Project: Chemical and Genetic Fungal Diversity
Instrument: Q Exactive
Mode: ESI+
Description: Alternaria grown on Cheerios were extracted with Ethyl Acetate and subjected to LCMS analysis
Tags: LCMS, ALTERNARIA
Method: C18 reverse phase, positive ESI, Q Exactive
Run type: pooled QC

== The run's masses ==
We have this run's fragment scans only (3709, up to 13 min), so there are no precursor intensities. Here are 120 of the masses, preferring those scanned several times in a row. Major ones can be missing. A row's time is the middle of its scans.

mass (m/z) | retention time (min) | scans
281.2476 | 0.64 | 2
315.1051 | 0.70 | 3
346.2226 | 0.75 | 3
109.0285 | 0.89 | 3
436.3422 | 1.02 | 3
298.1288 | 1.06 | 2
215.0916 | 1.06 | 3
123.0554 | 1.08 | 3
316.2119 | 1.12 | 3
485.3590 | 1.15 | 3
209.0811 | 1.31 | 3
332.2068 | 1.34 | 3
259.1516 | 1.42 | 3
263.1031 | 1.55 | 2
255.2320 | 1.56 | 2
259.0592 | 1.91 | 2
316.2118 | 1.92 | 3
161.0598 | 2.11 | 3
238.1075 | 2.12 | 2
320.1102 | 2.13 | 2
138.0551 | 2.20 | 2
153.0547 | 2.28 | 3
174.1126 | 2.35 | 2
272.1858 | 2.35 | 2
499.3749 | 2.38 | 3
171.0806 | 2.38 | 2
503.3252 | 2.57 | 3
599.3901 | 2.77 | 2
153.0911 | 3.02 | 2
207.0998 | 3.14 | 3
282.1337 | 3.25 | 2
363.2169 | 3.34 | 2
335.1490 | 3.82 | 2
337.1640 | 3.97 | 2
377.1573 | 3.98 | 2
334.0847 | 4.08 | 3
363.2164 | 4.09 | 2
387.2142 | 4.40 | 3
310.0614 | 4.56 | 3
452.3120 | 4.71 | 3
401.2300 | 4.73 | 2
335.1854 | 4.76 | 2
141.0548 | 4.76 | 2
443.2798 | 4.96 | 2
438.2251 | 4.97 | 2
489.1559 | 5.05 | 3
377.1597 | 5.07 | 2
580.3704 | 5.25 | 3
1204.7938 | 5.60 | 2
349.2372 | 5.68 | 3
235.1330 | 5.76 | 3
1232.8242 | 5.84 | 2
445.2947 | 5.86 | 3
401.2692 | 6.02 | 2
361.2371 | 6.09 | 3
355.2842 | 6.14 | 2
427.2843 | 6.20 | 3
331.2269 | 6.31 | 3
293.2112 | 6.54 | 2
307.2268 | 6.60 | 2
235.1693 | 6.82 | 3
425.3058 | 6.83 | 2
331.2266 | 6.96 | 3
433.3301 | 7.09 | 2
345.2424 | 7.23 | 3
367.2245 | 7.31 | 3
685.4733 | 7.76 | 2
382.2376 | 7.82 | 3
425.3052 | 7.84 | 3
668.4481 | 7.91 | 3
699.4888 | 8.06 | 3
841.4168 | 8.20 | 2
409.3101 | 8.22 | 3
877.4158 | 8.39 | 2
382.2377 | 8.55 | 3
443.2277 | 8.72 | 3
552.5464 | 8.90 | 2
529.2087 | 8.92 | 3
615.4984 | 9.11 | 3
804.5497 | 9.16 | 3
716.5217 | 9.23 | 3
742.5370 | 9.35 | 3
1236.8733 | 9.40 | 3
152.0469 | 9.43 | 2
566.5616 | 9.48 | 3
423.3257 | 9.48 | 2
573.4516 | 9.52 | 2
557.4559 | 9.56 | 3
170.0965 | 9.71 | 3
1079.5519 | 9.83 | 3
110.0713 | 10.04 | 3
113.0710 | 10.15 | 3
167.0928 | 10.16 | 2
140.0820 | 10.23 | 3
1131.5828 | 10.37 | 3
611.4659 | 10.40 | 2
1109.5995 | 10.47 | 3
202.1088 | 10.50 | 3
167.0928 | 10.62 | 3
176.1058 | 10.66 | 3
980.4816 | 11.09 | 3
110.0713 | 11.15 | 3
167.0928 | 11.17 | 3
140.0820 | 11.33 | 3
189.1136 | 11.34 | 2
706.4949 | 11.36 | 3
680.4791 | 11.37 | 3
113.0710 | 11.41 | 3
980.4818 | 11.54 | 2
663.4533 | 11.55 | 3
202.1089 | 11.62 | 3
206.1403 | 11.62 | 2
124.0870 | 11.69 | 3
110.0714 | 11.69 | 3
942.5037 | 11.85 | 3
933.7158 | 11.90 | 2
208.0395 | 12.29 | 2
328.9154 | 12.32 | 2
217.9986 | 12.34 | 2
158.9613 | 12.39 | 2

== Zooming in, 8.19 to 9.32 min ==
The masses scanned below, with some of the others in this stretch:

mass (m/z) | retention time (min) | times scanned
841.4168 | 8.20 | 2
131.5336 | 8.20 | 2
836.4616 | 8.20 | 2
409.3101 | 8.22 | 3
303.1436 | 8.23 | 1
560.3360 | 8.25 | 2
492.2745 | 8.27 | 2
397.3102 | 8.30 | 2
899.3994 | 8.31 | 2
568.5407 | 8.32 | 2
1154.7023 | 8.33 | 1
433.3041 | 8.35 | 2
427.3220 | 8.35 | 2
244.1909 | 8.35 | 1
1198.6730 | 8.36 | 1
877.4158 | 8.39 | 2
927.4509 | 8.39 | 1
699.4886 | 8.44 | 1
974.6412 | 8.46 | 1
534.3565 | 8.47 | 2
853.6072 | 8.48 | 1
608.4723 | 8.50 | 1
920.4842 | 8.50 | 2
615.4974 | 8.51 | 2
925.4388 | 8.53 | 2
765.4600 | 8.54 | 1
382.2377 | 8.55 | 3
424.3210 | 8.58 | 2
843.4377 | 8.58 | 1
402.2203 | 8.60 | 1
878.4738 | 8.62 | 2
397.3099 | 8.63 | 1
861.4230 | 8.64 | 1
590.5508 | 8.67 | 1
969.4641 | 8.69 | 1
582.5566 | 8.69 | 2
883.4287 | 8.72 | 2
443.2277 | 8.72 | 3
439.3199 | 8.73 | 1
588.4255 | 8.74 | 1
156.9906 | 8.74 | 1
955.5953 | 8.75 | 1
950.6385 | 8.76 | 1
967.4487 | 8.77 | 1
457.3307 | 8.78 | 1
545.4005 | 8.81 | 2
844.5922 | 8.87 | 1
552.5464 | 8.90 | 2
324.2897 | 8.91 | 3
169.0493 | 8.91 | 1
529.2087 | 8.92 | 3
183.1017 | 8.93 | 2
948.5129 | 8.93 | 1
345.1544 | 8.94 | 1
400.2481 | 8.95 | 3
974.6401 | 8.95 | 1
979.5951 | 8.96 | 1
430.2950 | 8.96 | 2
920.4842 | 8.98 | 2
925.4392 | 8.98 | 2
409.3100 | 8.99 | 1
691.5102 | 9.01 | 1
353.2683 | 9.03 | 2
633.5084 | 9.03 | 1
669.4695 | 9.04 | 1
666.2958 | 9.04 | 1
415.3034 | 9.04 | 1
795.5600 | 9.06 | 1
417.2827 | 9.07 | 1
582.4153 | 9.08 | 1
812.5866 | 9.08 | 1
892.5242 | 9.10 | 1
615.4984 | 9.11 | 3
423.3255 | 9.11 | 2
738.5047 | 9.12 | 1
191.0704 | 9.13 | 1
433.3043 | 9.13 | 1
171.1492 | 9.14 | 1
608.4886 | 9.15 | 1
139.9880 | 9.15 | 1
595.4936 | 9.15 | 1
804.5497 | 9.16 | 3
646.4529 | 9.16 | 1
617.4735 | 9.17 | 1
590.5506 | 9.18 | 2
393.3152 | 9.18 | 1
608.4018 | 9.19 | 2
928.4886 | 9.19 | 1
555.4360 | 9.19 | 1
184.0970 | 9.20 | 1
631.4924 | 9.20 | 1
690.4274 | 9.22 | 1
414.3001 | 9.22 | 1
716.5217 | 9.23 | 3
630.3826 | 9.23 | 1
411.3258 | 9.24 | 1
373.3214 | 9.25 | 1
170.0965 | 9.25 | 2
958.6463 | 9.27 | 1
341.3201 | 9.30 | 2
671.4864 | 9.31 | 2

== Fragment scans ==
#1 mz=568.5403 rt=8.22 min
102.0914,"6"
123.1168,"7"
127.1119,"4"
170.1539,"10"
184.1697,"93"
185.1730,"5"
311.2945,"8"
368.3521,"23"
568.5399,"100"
Formula candidates: C34H70N3O3+ 0.82. The first would be C34H69N3O3 as [M+H]+. Under C34H70N3O3+: assigned product ions: 368.3521 C23H46NO2+, 311.2945 C20H39O2+, 184.1697 C11H22NO+, 170.1539 C10H20NO+, 127.1119 C8H15O+, 123.1168 C9H15+, 102.0914 C5H12NO+.

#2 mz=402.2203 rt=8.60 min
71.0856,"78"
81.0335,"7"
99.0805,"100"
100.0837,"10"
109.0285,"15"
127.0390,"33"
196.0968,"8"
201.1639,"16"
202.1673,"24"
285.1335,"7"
Tentative composition C20H33O8+. What was isolated is the M+1 isotope of that ion.

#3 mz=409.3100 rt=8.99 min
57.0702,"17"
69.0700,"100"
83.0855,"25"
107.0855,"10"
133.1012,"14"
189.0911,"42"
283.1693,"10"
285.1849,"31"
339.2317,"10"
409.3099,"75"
The ion is C28H41O2+. Class: Steroids and steroid derivatives.
Annotated peaks: 57.0702 C4H9+; 69.0700 C5H9+; 83.0855 C6H11+; 107.0855 C8H11+; 133.1012 C10H13+; 189.0911 C12H13O2+; 283.1693 C19H23O2+; 285.1849 C19H25O2+; 339.2317 C23H31O2+; 409.3099 C28H41O2+ precursor

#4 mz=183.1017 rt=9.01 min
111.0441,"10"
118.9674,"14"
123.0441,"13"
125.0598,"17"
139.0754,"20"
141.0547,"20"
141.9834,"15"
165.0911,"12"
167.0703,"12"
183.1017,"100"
C10H15O3+; most likely C10H14O3 as [M+H]+. No structure assigned.
Annotated peaks: 111.0441 C6H7O2+; 123.0441 C7H7O2+; 125.0598 C7H9O2+; 139.0754 C8H11O2+; 141.0547 C7H9O3+; 165.0911 C10H13O2+; 167.0703 C9H11O3+; 183.1017 C10H15O3+ precursor

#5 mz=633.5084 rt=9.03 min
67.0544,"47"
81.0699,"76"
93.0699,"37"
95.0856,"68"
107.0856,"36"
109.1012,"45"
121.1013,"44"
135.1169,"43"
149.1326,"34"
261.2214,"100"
Tentative composition C39H69O6+.
Annotated peaks: 67.0544 C5H7+; 81.0699 C6H9+; 93.0699 C7H9+; 95.0856 C7H11+; 107.0856 C8H11+; 109.1012 C8H13+; 121.1013 C9H13+; 135.1169 C10H15+; 149.1326 C11H17+; 261.2214 C18H29O+

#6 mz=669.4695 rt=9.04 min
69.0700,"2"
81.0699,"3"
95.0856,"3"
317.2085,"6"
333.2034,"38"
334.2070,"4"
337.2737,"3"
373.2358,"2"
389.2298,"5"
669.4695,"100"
Tentative composition C39H66NaO7+.
Annotated peaks: 69.0700 C5H9+; 81.0699 C6H9+; 95.0856 C7H11+; 317.2085 C18H30NaO3+; 333.2034 C18H30NaO4+; 337.2737 C21H37O3+; 373.2358 C21H34NaO4+; 389.2298 C21H34NaO5+; 669.4695 C39H66NaO7+ precursor

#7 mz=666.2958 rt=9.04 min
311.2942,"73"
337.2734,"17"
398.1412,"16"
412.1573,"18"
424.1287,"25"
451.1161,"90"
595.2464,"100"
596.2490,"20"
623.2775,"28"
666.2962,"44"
Unassigned.

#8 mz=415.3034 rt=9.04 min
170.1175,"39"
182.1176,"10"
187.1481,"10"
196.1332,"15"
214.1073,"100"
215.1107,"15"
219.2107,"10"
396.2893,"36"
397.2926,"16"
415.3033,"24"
Small ions: 170.1175 C9H16NO2+.

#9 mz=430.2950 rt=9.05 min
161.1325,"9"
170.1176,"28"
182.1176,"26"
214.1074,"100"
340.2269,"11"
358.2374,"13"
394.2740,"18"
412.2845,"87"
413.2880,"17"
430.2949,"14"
Level 2: C26H39NO4 | [M+H]+ | CCC(C)c1c(O)c(C(=O)C2C3C(C)CC(C)CC3C=CC2C2(C)OC2C)c(O)n1C.
Annotated peaks: 161.1325 C12H17+; 170.1176 C9H16NO2+; 182.1176 C10H16NO2+; 214.1074 C10H16NO4+; 340.2269 C22H30NO2+; 358.2374 C22H32NO3+; 394.2740 C26H36NO2+; 412.2845 C26H38NO3+; 430.2949 C26H40NO4+ precursor

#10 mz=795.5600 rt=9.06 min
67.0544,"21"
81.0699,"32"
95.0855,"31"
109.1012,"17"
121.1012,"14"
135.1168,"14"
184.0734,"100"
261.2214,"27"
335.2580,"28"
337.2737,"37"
Tentative composition C42H81N2NaO8P+. Another ion of the same compound would help confirm this.
Annotated peaks: 67.0544 C5H7+; 81.0699 C6H9+; 95.0855 C7H11+; 109.1012 C8H13+; 121.1012 C9H13+; 135.1168 C10H15+; 261.2214 C18H29O+

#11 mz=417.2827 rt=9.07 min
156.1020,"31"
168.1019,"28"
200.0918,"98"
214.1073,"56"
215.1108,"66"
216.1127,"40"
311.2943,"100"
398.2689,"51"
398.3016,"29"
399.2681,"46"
C25H38NO4+; most likely C25H37NO4 as [M+H]+. No structure assigned. What was isolated is the M+1 isotope of that ion.

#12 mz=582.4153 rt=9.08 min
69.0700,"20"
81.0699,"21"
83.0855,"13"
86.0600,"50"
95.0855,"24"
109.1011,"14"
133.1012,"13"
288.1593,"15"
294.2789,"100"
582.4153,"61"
Tentative composition C36H56NO5+.
Annotated peaks: 69.0700 C5H9+; 81.0699 C6H9+; 83.0855 C6H11+; 86.0600 C4H8NO+; 95.0855 C7H11+; 109.1011 C8H13+; 133.1012 C10H13+; 288.1593 C17H22NO3+; 294.2789 C19H36NO+; 582.4153 C36H56NO5+ precursor

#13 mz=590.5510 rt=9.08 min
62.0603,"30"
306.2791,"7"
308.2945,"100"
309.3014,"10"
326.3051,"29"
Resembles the [M+H-H2O]+ spectrum of Cer 36:2;O2 (m/z 546.5245); the precursor differs by +C2H4O. That gives C38H72NO3+. The formula is firmer than the structure.
Annotated peaks: 308.2945 C20H38NO+; 326.3051 C20H40NO2+

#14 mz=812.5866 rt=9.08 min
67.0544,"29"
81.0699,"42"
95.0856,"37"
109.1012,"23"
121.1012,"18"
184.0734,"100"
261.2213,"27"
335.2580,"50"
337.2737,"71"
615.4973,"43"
Small ions: 121.1012 C9H13+, 109.1012 C8H13+, 95.0856 C7H11+, 81.0699 C6H9+, 67.0544 C5H7+.

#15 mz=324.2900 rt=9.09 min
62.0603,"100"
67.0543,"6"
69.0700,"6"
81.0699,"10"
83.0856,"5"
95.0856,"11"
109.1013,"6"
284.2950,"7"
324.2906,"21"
[M+H]+ of NAE 18:2, C20H37NO2.
Annotated peaks: 62.0603 C2H8NO+; 67.0543 C5H7+; 69.0700 C5H9+; 81.0699 C6H9+; 83.0856 C6H11+; 95.0856 C7H11+; 109.1013 C8H13+; 324.2906 C20H38NO2+ precursor

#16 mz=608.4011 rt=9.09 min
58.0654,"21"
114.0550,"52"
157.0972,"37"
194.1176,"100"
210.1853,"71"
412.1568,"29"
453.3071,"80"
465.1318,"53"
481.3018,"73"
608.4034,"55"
C31H54N5O7+; most likely C31H53N5O7 as [M+H]+. No structure assigned. Class: Peptidomimetics.
Ranked candidates for C31H53N5O7 [M+H]+: CCC(C)C1NC(=O)C2CCCN2C(=O)C(C(C)CC)OC(=O)CCNC(=O)C(C)N(C)C(=O)C(C(C)CC)N(C)C1=O, p=10%; CCC(C)C1N=C(O)C2CCCN2C(=O)C(CC(C)C)OC(=O)CCN=C(O)C(C)N(C)C(=O)C(C(C)CC)N(C)C1=O, p=6%; other, p=84%
Annotated peaks: 58.0654 C3H8N+; 114.0550 C5H8NO2+; 157.0972 C7H13N2O2+; 194.1176 C11H16NO2+; 210.1853 C13H24NO+; 453.3071 C23H41N4O5+; 481.3018 C24H41N4O6+; 608.4034 C31H54N5O7+ precursor

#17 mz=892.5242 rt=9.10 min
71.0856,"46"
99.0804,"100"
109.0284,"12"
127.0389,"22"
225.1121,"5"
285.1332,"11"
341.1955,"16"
Tentative composition C44H78NO17+.
Annotated peaks: 71.0856 C5H11+; 99.0804 C6H11O+; 109.0284 C6H5O2+; 127.0389 C6H7O3+; 225.1121 C12H17O4+; 285.1332 C14H21O6+; 341.1955 C18H29O6+

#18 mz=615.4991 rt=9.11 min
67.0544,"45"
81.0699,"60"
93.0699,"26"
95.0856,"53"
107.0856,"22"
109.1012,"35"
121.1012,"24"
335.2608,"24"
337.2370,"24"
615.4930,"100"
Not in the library, but it fragments like DG 36:6 offset by +2.0157 = +H2. So [M+H]+ of C39H66O5. Reads as two more hydrogens (a reduced form). The link is tentative.
Annotated peaks: 67.0544 C5H7+; 81.0699 C6H9+; 93.0699 C7H9+; 95.0856 C7H11+; 107.0856 C8H11+; 109.1012 C8H13+; 121.1012 C9H13+; 615.4930 C39H67O5+ precursor

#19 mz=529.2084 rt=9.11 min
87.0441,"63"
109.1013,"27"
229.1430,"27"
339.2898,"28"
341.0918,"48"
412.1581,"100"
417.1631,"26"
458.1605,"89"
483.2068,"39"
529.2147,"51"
Small ions: 109.1013 C8H13+, 87.0441 C4H7O2+.

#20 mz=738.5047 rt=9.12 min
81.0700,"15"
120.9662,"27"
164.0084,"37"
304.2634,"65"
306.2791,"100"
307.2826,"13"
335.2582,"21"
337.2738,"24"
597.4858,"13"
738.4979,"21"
Tentative composition C39H74NNaO8P+.
Annotated peaks: 81.0700 C6H9+; 164.0084 C2H8NNaO4P+; 304.2634 C20H34NO+; 306.2791 C20H36NO+; 335.2582 C21H35O3+; 337.2738 C21H37O3+; 738.4979 C39H74NNaO8P+ precursor

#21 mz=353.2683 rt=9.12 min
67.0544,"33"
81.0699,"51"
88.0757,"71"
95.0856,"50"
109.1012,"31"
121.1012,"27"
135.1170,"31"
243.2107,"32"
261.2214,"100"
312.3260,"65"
[M+H]+ of MG 18:3, C21H36O4.
Annotated peaks: 67.0544 C5H7+; 81.0699 C6H9+; 95.0856 C7H11+; 109.1012 C8H13+; 121.1012 C9H13+; 135.1170 C10H15+; 243.2107 C18H27+; 261.2214 C18H29O+

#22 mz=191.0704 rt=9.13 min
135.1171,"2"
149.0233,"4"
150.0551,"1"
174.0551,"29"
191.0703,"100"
Probably not a sample metabolite as such: calcium adduct ion, CaC5H15N2O3+.

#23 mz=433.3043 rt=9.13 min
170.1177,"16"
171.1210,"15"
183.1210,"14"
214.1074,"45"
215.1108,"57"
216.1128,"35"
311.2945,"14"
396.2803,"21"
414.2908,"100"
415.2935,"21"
Small ions: 170.1177 C9H16NO2+.

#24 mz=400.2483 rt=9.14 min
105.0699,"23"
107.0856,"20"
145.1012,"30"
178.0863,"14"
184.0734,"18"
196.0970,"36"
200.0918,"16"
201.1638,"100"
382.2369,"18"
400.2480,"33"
C24H33NO4, [M+H]+: Altersetin or an isomer (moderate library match). C12C=CC(C=CC=CC)C(C)(C(O)=C3C(=O)C(C(C)O)N=C3O)C1CCC(C)C2 The isomer CC=CC=CC1C=CC2CC(C)CCC2C1(C)C(=O)c1c(O)[nH]c(C(C)O)c1O fits about as well. Belongs to Pyrrolines.
Annotated peaks: 105.0699 C8H9+; 107.0856 C8H11+; 145.1012 C11H13+; 178.0863 C10H12NO2+; 196.0970 C10H14NO3+; 201.1638 C15H21+; 382.2369 C24H32NO3+; 400.2480 C24H34NO4+ precursor

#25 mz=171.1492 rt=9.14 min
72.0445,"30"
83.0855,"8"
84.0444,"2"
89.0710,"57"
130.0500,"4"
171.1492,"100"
C9H19N2O+; most likely C9H18N2O as [M+H]+. No structure assigned.
Ranked candidates for C9H18N2O [M+H]+: 3-Cyclohexyl-1,1-dimethylurea, CN(C)C(=O)NC1CCCCC1, p=14%; other, p=86%
Annotated peaks: 72.0445 C3H6NO+; 83.0855 C6H11+; 84.0444 C4H6NO+; 89.0710 C3H9N2O+; 171.1492 C9H19N2O+ precursor

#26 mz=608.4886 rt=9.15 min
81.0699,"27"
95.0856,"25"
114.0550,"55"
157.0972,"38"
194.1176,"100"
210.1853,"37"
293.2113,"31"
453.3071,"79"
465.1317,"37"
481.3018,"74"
Small ions: 157.0972 C7H13N2O2+, 114.0550 C5H8NO2+, 95.0856 C7H11+, 81.0699 C6H9+.

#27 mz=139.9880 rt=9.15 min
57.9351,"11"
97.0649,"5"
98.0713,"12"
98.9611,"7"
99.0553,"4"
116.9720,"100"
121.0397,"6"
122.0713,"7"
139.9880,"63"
No annotation.

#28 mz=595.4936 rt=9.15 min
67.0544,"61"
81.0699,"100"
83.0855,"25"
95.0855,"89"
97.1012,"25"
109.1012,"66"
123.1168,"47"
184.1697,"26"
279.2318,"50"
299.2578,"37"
Tentative composition C36H67O6+.
Annotated peaks: 67.0544 C5H7+; 81.0699 C6H9+; 83.0855 C6H11+; 95.0855 C7H11+; 97.1012 C7H13+; 109.1012 C8H13+; 123.1168 C9H15+; 279.2318 C18H31O2+; 299.2578 C18H35O3+

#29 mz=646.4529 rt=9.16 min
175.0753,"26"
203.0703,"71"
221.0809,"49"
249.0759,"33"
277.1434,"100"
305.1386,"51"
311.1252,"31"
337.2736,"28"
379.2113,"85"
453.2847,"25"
Tentative composition C34H64NO10+. Another ion of the same compound would help confirm this.
Annotated peaks: 175.0753 C11H11O2+; 203.0703 C12H11O3+; 221.0809 C12H13O4+; 249.0759 C13H13O5+; 277.1434 C16H21O4+; 305.1386 C17H21O5+; 337.2736 C21H37O3+

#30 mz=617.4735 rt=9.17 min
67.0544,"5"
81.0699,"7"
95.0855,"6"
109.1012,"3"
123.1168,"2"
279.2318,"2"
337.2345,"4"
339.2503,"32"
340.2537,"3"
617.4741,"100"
Tentative composition C36H66NaO6+. A better scan would help confirm this.
Annotated peaks: 67.0544 C5H7+; 81.0699 C6H9+; 95.0855 C7H11+; 109.1012 C8H13+; 123.1168 C9H15+; 279.2318 C18H31O2+; 337.2345 C18H34NaO4+; 339.2503 C18H36NaO4+; 617.4741 C36H66NaO6+ precursor

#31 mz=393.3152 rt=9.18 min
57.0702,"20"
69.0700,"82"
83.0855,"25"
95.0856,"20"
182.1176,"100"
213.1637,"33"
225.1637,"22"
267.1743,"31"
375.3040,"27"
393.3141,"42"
The ion is C28H41O+. Class: Steroids and steroid derivatives.
Annotated peaks: 57.0702 C4H9+; 69.0700 C5H9+; 83.0855 C6H11+; 95.0856 C7H11+; 213.1637 C16H21+; 225.1637 C17H21+; 267.1743 C19H23O+; 375.3040 C28H39+; 393.3141 C28H41O+ precursor

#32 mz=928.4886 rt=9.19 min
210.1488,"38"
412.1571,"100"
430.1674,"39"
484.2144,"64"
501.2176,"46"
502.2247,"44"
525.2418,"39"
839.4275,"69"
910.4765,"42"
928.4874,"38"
Mass differences fit H2O to 910.4765.

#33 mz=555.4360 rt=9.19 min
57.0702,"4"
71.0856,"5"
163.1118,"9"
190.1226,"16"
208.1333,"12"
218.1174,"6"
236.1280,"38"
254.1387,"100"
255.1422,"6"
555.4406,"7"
Tentative composition C31H59N2O6+.
Annotated peaks: 57.0702 C4H9+; 71.0856 C5H11+; 163.1118 C11H15O+; 190.1226 C12H16NO+; 208.1333 C12H18NO2+; 218.1174 C13H16NO2+; 236.1280 C13H18NO3+; 254.1387 C13H20NO4+; 555.4406 C31H59N2O6+ precursor

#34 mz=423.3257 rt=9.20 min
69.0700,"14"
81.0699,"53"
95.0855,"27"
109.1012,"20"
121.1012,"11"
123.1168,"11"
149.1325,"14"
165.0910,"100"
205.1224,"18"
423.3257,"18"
The ion is C29H43O2+. Class: Prenol lipids.
Annotated peaks: 69.0700 C5H9+; 81.0699 C6H9+; 95.0855 C7H11+; 109.1012 C8H13+; 121.1012 C9H13+; 123.1168 C9H15+; 149.1325 C11H17+; 165.0910 C10H13O2+; 205.1224 C13H17O2+; 423.3257 C29H43O2+ precursor

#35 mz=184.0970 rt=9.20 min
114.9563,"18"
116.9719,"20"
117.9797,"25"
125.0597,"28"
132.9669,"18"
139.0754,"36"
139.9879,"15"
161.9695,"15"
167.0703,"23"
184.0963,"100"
The ion is C9H14NO3+.

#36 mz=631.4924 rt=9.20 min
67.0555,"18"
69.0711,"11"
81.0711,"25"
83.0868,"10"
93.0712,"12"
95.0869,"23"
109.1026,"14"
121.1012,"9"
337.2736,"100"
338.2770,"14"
The ion is C39H67O6+. A better scan would help confirm this.

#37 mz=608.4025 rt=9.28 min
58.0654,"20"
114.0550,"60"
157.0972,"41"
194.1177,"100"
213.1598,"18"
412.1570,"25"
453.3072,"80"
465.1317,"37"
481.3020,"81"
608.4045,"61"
C31H54N5O7+; most likely C31H53N5O7 as [M+H]+. No structure assigned. Class: Peptidomimetics.
Ranked candidates for C31H53N5O7 [M+H]+: CCC(C)C1NC(=O)C2CCCN2C(=O)C(C(C)CC)OC(=O)CCNC(=O)C(C)N(C)C(=O)C(C(C)CC)N(C)C1=O, p=7%; CCC(C)C1N=C(O)C2CCCN2C(=O)C(CC(C)C)OC(=O)CCN=C(O)C(C)N(C)C(=O)C(C(C)CC)N(C)C1=O, p=6%; other, p=87%
Annotated peaks: 58.0654 C3H8N+; 114.0550 C5H8NO2+; 157.0972 C7H13N2O2+; 194.1177 C11H16NO2+; 213.1598 C11H21N2O2+; 453.3072 C23H41N4O5+; 481.3020 C24H41N4O6+; 608.4045 C31H54N5O7+ precursor

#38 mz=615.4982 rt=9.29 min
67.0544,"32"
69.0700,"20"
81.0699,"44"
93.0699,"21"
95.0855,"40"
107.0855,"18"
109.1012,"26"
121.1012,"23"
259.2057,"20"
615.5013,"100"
C39H67O5+; most likely C39H66O5 as [M+H]+. No structure assigned. Class: Glycerolipids.
Annotated peaks: 67.0544 C5H7+; 69.0700 C5H9+; 81.0699 C6H9+; 93.0699 C7H9+; 95.0855 C7H11+; 107.0855 C8H11+; 109.1012 C8H13+; 121.1012 C9H13+; 259.2057 C18H27O+; 615.5013 C39H67O5+ precursor

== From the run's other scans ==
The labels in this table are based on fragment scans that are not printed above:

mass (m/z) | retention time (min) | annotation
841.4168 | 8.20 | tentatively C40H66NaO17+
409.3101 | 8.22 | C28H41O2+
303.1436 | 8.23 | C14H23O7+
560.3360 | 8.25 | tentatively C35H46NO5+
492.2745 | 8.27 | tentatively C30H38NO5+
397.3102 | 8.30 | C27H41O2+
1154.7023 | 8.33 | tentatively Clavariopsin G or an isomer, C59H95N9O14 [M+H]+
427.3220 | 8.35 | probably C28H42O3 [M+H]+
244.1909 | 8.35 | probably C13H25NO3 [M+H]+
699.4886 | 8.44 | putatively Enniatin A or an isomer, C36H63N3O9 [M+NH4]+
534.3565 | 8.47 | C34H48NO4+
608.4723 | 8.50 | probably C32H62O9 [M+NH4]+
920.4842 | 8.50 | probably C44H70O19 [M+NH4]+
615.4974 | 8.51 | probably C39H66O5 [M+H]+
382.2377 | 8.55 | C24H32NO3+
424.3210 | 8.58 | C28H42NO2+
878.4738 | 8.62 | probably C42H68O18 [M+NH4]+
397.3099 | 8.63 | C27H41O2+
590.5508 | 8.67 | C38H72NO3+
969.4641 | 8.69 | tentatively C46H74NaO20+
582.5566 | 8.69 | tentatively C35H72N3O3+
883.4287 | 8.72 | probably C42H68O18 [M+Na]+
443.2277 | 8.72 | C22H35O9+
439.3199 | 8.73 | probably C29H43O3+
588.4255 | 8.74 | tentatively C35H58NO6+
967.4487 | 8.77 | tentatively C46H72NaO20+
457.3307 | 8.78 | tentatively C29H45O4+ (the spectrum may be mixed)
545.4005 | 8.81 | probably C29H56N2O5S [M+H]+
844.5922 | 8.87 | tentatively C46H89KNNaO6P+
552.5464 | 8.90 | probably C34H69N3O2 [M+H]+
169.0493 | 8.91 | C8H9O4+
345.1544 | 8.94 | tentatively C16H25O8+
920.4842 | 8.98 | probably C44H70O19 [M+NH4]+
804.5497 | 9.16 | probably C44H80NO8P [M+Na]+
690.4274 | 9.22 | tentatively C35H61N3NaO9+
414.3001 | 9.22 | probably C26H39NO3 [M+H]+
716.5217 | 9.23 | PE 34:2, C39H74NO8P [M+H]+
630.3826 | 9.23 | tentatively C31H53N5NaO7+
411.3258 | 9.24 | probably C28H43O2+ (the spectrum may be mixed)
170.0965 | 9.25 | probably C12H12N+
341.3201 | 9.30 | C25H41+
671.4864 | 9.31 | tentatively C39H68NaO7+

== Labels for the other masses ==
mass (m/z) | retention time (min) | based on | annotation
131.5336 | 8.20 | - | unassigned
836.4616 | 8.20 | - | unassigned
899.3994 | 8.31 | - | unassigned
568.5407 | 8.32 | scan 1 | unassigned
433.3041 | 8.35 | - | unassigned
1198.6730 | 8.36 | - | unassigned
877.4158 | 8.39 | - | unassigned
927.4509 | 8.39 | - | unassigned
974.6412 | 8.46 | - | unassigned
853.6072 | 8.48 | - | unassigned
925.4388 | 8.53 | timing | probably [M+Na]+ of the molecule that gives 920.4842 (C44H70O19)
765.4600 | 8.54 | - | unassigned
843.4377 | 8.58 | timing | probably [M+H-H2O]+ of the molecule that gives 878.4738 (C42H68O18)
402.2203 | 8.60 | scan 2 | perhaps an isotope peak of C20H33O8+
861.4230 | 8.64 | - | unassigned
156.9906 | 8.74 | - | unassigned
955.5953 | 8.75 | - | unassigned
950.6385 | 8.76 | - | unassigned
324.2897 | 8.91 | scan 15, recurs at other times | NAE 18:2, C20H37NO2 [M+H]+ (perhaps background, or a peak's tail)
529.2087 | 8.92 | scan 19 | unassigned
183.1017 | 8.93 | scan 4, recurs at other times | probably C10H14O3 [M+H]+ (perhaps background, or a peak's tail)
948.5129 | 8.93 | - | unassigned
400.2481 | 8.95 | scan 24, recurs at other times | tentatively Altersetin or an isomer, C24H33NO4 [M+H]+ (perhaps background, or a peak's tail)
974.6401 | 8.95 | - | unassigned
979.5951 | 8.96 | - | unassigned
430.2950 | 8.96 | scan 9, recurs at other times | putatively CCC(C)c1c(O)c(C(=O)C2C3C(C)CC(C)CC3C=CC2C2(C)OC2C)c(O)n1C, C26H39NO4 [M+H]+ (perhaps background, or a peak's tail)
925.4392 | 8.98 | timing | probably [M+Na]+ of the molecule that gives 920.4842 (C44H70O19)
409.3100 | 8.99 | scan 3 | C28H41O2+
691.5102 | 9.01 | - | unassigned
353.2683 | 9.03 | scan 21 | MG 18:3, C21H36O4 [M+H]+
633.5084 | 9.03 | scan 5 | tentatively C39H69O6+
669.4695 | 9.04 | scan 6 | tentatively C39H66NaO7+
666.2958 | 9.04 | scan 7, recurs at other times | unassigned (perhaps background, or a peak's tail)
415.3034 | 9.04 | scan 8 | unassigned
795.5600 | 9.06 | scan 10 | tentatively C42H81N2NaO8P+
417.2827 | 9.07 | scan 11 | perhaps an isotope peak of C25H38NO4+
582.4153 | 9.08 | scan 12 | tentatively C36H56NO5+
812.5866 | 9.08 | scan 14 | unassigned
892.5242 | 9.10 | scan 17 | tentatively C44H78NO17+
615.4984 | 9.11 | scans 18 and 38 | probably C39H66O5 [M+H]+
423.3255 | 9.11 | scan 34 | C29H43O2+
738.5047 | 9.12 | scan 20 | tentatively C39H74NNaO8P+
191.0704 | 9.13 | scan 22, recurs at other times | probably a calcium adduct ion (perhaps background, or a peak's tail)
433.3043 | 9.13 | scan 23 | unassigned
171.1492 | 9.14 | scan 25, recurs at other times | probably C9H18N2O [M+H]+ (perhaps background, or a peak's tail)
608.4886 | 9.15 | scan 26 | unassigned
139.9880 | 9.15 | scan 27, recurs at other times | unassigned (perhaps background, or a peak's tail)
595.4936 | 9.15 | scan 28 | tentatively C36H67O6+
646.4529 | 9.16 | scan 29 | tentatively C34H64NO10+
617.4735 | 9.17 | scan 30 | tentatively C36H66NaO6+
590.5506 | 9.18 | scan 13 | C38H72NO3+
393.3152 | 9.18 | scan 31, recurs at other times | C28H41O+ (perhaps background, or a peak's tail)
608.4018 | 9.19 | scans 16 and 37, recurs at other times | probably C31H53N5O7 [M+H]+ (perhaps background, or a peak's tail)
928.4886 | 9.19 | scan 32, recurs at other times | unassigned (perhaps background, or a peak's tail)
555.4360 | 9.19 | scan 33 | tentatively C31H59N2O6+
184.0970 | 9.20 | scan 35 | probably C9H14NO3+
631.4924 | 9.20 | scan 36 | probably C39H67O6+
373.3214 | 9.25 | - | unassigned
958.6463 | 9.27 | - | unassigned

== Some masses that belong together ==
- At 8.50 min, 2 masses probably come from one molecule, C44H70O19: 920.4842 [M+NH4]+ and 925.4388 [M+Na]+.
- At 8.62 min, 2 masses probably come from one molecule, C42H68O18: 878.4738 [M+NH4]+ and 843.4377 [M+H-H2O]+.
- At 8.98 min, 2 masses probably come from one molecule, C44H70O19: 920.4842 [M+NH4]+ and 925.4392 [M+Na]+.